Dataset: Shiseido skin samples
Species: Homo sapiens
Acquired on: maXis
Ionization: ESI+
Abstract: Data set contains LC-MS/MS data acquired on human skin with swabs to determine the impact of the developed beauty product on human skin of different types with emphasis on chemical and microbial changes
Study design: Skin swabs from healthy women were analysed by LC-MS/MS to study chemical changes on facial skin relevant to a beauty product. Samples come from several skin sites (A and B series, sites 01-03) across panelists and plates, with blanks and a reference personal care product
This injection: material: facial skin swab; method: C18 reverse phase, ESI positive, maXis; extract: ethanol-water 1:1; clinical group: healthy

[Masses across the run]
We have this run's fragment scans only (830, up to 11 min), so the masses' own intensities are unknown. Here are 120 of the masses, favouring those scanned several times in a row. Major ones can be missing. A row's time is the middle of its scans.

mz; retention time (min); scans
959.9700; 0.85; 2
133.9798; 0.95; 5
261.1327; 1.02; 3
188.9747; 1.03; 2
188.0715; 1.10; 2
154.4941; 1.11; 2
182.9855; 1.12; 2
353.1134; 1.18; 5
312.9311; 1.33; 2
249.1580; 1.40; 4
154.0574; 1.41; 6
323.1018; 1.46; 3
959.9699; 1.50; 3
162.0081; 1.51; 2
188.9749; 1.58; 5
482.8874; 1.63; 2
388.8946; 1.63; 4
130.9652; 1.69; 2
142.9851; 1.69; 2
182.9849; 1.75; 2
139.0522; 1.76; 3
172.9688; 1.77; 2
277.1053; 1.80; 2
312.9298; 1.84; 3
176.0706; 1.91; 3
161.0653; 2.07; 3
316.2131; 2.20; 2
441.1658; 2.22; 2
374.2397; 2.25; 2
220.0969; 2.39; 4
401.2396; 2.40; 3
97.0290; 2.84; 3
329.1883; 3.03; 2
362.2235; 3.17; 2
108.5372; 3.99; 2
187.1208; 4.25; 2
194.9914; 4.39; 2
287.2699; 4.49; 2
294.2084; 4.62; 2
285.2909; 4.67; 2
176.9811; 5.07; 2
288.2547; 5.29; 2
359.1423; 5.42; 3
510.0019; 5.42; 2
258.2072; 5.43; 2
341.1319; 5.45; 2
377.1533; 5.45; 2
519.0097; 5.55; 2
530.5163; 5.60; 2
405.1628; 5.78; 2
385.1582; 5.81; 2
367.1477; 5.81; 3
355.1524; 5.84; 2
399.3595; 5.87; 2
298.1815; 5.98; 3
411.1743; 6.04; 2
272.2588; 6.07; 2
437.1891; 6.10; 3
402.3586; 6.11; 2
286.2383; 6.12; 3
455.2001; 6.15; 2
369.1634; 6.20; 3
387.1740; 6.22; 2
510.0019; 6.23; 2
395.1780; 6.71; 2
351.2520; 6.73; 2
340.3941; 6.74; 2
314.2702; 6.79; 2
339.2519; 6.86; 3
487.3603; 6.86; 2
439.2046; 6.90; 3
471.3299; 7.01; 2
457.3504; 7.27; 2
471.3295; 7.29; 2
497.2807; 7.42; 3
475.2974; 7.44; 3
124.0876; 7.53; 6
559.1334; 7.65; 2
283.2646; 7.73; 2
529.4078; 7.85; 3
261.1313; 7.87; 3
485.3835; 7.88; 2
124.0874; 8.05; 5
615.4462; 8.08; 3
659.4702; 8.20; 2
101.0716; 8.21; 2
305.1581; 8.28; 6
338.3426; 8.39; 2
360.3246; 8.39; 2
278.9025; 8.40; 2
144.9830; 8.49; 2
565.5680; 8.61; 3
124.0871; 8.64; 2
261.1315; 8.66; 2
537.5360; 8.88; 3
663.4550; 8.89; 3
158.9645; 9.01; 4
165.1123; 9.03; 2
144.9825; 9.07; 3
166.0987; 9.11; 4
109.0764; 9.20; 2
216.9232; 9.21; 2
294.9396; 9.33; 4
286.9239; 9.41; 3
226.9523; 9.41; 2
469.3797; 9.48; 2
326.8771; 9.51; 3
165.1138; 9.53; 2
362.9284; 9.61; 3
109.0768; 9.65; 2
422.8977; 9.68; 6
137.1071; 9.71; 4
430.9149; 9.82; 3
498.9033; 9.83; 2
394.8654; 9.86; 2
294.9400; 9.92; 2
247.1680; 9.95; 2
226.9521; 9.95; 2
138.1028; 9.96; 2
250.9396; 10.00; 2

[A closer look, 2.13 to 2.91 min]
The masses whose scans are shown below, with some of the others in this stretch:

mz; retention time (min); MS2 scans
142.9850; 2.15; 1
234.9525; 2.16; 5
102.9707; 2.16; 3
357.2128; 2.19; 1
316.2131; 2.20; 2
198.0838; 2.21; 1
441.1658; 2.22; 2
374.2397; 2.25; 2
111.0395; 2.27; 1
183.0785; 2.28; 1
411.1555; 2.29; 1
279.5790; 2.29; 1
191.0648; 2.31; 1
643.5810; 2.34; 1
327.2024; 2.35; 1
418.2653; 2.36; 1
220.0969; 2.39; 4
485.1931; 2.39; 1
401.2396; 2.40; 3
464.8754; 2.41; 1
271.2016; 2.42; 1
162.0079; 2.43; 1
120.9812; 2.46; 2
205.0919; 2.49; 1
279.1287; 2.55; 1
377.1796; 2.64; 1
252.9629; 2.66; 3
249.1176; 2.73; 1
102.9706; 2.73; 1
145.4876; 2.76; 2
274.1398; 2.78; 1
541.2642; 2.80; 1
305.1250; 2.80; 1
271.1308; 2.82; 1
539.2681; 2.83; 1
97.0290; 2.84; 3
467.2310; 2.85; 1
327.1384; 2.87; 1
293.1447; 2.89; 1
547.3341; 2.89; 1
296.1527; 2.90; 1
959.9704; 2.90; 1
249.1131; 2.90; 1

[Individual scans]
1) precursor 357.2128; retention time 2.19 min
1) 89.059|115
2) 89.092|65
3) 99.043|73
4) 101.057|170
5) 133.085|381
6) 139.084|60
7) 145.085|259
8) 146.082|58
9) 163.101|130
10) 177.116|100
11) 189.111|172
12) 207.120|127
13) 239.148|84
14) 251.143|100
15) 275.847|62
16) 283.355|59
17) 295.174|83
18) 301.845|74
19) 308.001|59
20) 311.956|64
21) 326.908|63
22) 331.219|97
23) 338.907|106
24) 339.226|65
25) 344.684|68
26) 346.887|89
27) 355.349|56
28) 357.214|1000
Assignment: Fragment formulas: 295.174 C13H27O7+, 239.148 C10H23O6+, 189.111 C9H17O4+, 145.085 C7H13O3+, 133.085 C6H13O3+, 89.059 C4H9O2+. Best ion formula, uncertain: C15H33O9+.

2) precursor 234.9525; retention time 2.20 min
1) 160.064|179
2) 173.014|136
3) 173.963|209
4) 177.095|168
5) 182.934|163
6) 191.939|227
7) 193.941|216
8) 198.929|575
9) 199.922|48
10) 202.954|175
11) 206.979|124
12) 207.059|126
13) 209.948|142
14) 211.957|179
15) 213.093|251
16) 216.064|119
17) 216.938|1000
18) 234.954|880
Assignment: Reads as inorganic or metal-containing ion. This scan alone may not settle the call.

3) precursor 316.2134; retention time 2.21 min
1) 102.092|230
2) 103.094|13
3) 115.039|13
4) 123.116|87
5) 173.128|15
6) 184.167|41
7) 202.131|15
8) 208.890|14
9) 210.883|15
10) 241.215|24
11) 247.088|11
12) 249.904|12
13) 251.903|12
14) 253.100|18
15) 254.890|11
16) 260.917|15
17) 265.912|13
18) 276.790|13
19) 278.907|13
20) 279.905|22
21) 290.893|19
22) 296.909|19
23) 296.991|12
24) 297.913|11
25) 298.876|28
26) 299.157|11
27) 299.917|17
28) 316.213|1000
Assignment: Likely formula C16H29NO5 ([M+H]+, ion C16H30NO5+). This scan alone may not settle the call.
Possible structures for C16H29NO5 [M+H]+ (probability): 0.09 COC(=O)CCC(=O)OCCN1C(C)(C)CC(O)CC1(C)C; 0.03 CC1(C)CC(OC(=O)CCCC(=O)O)CC(C)(C)N1CCO (in silico); 0.88 not listed

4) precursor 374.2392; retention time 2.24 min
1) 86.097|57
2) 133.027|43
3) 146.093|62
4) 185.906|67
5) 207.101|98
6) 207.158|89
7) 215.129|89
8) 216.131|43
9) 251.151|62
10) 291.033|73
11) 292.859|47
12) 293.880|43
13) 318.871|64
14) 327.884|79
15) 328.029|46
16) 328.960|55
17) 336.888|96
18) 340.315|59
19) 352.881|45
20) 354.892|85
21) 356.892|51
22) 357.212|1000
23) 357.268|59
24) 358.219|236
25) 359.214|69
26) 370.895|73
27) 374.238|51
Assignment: Likely formula C15H32O9 ([M+NH4]+, ion C15H36NO9+). Class: Glycerolipids. This scan alone may not settle the call.
Possible structures for C15H32O9 [M+NH4]+ (probability): 0.05 OCCOCCOCCOCCOCC(O)COCCOCCO (in silico); 0.05 1,3-bis[2-[2-(2-hydroxyethoxy)ethoxy]ethoxy]propan-2-ol, OCCOCCOCCOCC(O)COCCOCCOCCO; 0.03 OCCOCCOCCOCCOCCOCC(O)COCCO (in silico); 0.87 not listed

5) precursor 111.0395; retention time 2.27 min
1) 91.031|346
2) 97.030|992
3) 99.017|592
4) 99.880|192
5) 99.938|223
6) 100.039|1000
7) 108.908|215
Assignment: Not annotated.

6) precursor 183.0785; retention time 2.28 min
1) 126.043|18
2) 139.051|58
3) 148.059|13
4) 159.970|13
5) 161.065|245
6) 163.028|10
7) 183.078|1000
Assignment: Reads as inorganic or metal-containing ion. This scan alone may not settle the call.

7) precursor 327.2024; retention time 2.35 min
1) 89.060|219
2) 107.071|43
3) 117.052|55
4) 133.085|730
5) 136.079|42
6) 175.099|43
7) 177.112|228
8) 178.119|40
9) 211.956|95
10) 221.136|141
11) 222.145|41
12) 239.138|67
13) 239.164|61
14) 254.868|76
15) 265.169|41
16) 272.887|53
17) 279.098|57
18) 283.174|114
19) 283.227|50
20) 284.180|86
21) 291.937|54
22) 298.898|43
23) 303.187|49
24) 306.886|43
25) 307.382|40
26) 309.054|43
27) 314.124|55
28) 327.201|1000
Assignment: Tentatively heptaethylene glycol, OCCOCCOCCOCCOCCOCCOCCO (C14H30O8, [M+H]+). Class: Organooxygen compounds.
Possible structures for C14H30O8 [M+H]+ (probability): 0.58 heptaethylene glycol, OCCOCCOCCOCCOCCOCCOCCO; 0.42 not listed

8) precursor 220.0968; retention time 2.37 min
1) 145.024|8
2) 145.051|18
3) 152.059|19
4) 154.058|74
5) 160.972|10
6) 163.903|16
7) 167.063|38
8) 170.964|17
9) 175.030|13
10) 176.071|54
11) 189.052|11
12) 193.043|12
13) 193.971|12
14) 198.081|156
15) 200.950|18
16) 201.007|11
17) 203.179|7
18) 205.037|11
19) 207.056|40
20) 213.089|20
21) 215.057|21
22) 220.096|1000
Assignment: Best ion formula, uncertain: C12H14NO3+. This scan alone may not settle the call.

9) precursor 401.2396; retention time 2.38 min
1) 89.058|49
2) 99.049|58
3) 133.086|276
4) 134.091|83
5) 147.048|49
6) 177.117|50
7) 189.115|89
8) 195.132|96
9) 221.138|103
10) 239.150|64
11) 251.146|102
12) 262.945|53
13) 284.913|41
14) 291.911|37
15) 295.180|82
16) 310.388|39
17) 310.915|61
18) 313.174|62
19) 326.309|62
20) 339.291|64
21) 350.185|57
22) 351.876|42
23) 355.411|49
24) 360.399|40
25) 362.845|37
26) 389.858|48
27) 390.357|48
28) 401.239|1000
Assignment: Best ion formula, uncertain: C17H37O10+.

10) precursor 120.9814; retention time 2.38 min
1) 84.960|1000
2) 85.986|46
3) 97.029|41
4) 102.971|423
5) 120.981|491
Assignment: Reads as inorganic or metal-containing ion. This scan alone may not settle the call.

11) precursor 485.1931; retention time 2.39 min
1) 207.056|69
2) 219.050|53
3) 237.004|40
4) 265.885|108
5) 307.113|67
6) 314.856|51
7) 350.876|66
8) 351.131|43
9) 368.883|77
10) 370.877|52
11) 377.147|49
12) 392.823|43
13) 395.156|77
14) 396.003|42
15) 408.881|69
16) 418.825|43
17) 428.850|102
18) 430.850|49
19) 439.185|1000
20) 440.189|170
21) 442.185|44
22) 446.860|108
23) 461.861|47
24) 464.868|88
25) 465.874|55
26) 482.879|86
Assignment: Ranked ion formulas (unconfirmed): C18H33N2O13+ 0.09. Neutral losses: CH2O2 to 439.185.

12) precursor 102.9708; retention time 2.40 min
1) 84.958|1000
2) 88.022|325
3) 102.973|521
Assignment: Reads as inorganic or metal-containing ion. This scan alone may not settle the call.

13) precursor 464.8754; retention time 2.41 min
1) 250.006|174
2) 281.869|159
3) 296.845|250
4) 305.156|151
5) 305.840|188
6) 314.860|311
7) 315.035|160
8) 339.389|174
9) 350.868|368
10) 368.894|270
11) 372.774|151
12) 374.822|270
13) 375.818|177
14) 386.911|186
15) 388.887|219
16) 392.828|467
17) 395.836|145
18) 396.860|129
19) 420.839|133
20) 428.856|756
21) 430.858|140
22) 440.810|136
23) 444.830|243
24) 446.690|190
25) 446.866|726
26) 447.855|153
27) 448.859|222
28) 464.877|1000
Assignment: Neutral losses: H2O to 446.866, 2 H2O to 428.856.

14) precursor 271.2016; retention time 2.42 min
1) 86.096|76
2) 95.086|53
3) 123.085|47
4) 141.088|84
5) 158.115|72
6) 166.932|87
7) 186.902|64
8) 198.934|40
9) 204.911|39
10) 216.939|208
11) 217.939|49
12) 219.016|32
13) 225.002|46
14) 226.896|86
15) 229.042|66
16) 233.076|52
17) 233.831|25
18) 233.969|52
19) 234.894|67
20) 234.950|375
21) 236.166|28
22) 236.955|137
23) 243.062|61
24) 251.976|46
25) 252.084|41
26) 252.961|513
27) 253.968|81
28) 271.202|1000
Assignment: Composition C14H27N2O3+; not identified further. This scan alone may not settle the call. Some main peaks are unassigned, so the spectrum may be mixed.

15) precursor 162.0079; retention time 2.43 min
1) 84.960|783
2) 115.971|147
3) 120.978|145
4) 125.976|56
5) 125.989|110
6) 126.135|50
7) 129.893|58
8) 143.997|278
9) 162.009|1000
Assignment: Reads as inorganic or metal-containing ion.

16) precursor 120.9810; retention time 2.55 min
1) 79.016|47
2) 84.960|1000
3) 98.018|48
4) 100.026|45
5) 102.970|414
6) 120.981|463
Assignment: Reads as inorganic or metal-containing ion. This scan alone may not settle the call.

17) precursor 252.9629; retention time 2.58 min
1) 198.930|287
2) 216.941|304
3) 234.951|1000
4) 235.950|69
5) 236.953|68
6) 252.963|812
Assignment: Reads as inorganic or metal-containing ion.

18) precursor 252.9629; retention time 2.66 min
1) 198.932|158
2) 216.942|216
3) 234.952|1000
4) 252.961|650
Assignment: Reads as inorganic or metal-containing ion.

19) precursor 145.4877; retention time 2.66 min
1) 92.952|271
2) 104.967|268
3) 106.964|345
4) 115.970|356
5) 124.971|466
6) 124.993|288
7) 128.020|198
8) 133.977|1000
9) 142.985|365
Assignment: Reads as inorganic or metal-containing ion.

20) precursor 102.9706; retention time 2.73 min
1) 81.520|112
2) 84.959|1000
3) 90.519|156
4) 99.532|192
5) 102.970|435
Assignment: Reads as inorganic or metal-containing ion. This scan alone may not settle the call.

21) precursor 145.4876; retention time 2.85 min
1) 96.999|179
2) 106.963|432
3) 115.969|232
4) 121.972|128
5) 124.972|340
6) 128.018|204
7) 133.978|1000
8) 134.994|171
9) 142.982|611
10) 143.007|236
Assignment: Reads as inorganic or metal-containing ion.

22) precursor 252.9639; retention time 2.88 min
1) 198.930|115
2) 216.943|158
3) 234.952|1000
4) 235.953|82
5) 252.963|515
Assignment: Reads as inorganic or metal-containing ion.

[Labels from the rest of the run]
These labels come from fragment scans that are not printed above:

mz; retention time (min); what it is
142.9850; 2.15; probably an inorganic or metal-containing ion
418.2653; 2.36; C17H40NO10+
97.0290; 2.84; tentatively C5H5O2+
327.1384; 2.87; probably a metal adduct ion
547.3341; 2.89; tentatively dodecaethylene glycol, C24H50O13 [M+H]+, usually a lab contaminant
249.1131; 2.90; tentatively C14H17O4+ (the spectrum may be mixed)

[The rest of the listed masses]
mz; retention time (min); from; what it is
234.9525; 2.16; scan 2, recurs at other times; probably an inorganic or metal-containing ion (perhaps background, or a peak's tail)
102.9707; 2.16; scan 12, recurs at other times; probably an inorganic or metal-containing ion (perhaps background, or a peak's tail)
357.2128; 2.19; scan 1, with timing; probably [M+H]+ of the molecule that gives 374.2397 (C15H32O9)
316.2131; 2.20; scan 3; probably C16H29NO5 [M+H]+
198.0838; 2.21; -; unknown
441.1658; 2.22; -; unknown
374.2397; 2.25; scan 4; probably C15H32O9 [M+NH4]+
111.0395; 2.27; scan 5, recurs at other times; unknown (perhaps background, or a peak's tail)
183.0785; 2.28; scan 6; probably an inorganic or metal-containing ion
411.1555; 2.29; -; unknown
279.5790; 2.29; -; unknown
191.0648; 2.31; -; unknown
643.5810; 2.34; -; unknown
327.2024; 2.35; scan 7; tentatively heptaethylene glycol, C14H30O8 [M+H]+, usually a lab contaminant
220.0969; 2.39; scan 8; tentatively C12H14NO3+
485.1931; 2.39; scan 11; unknown
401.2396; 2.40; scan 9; tentatively C17H37O10+
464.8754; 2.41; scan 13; unknown
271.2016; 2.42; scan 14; probably C14H27N2O3+ (the spectrum may be mixed)
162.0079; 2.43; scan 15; probably an inorganic or metal-containing ion
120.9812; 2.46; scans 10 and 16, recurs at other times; probably an inorganic or metal-containing ion (perhaps background, or a peak's tail)
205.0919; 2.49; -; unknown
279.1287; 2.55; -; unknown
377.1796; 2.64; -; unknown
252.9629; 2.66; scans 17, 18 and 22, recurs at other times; probably an inorganic or metal-containing ion (perhaps background, or a peak's tail)
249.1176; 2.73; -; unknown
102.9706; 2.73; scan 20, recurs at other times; probably an inorganic or metal-containing ion (perhaps background, or a peak's tail)
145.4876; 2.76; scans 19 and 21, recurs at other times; probably an inorganic or metal-containing ion (perhaps background, or a peak's tail)
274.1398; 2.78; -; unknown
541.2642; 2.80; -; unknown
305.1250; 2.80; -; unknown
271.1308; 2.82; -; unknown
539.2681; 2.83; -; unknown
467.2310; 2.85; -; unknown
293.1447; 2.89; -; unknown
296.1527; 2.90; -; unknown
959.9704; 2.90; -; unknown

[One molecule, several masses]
- At 2.25 min, 2 masses probably come from one molecule, C15H32O9: 374.2397 [M+NH4]+ and 357.2128 [M+H]+.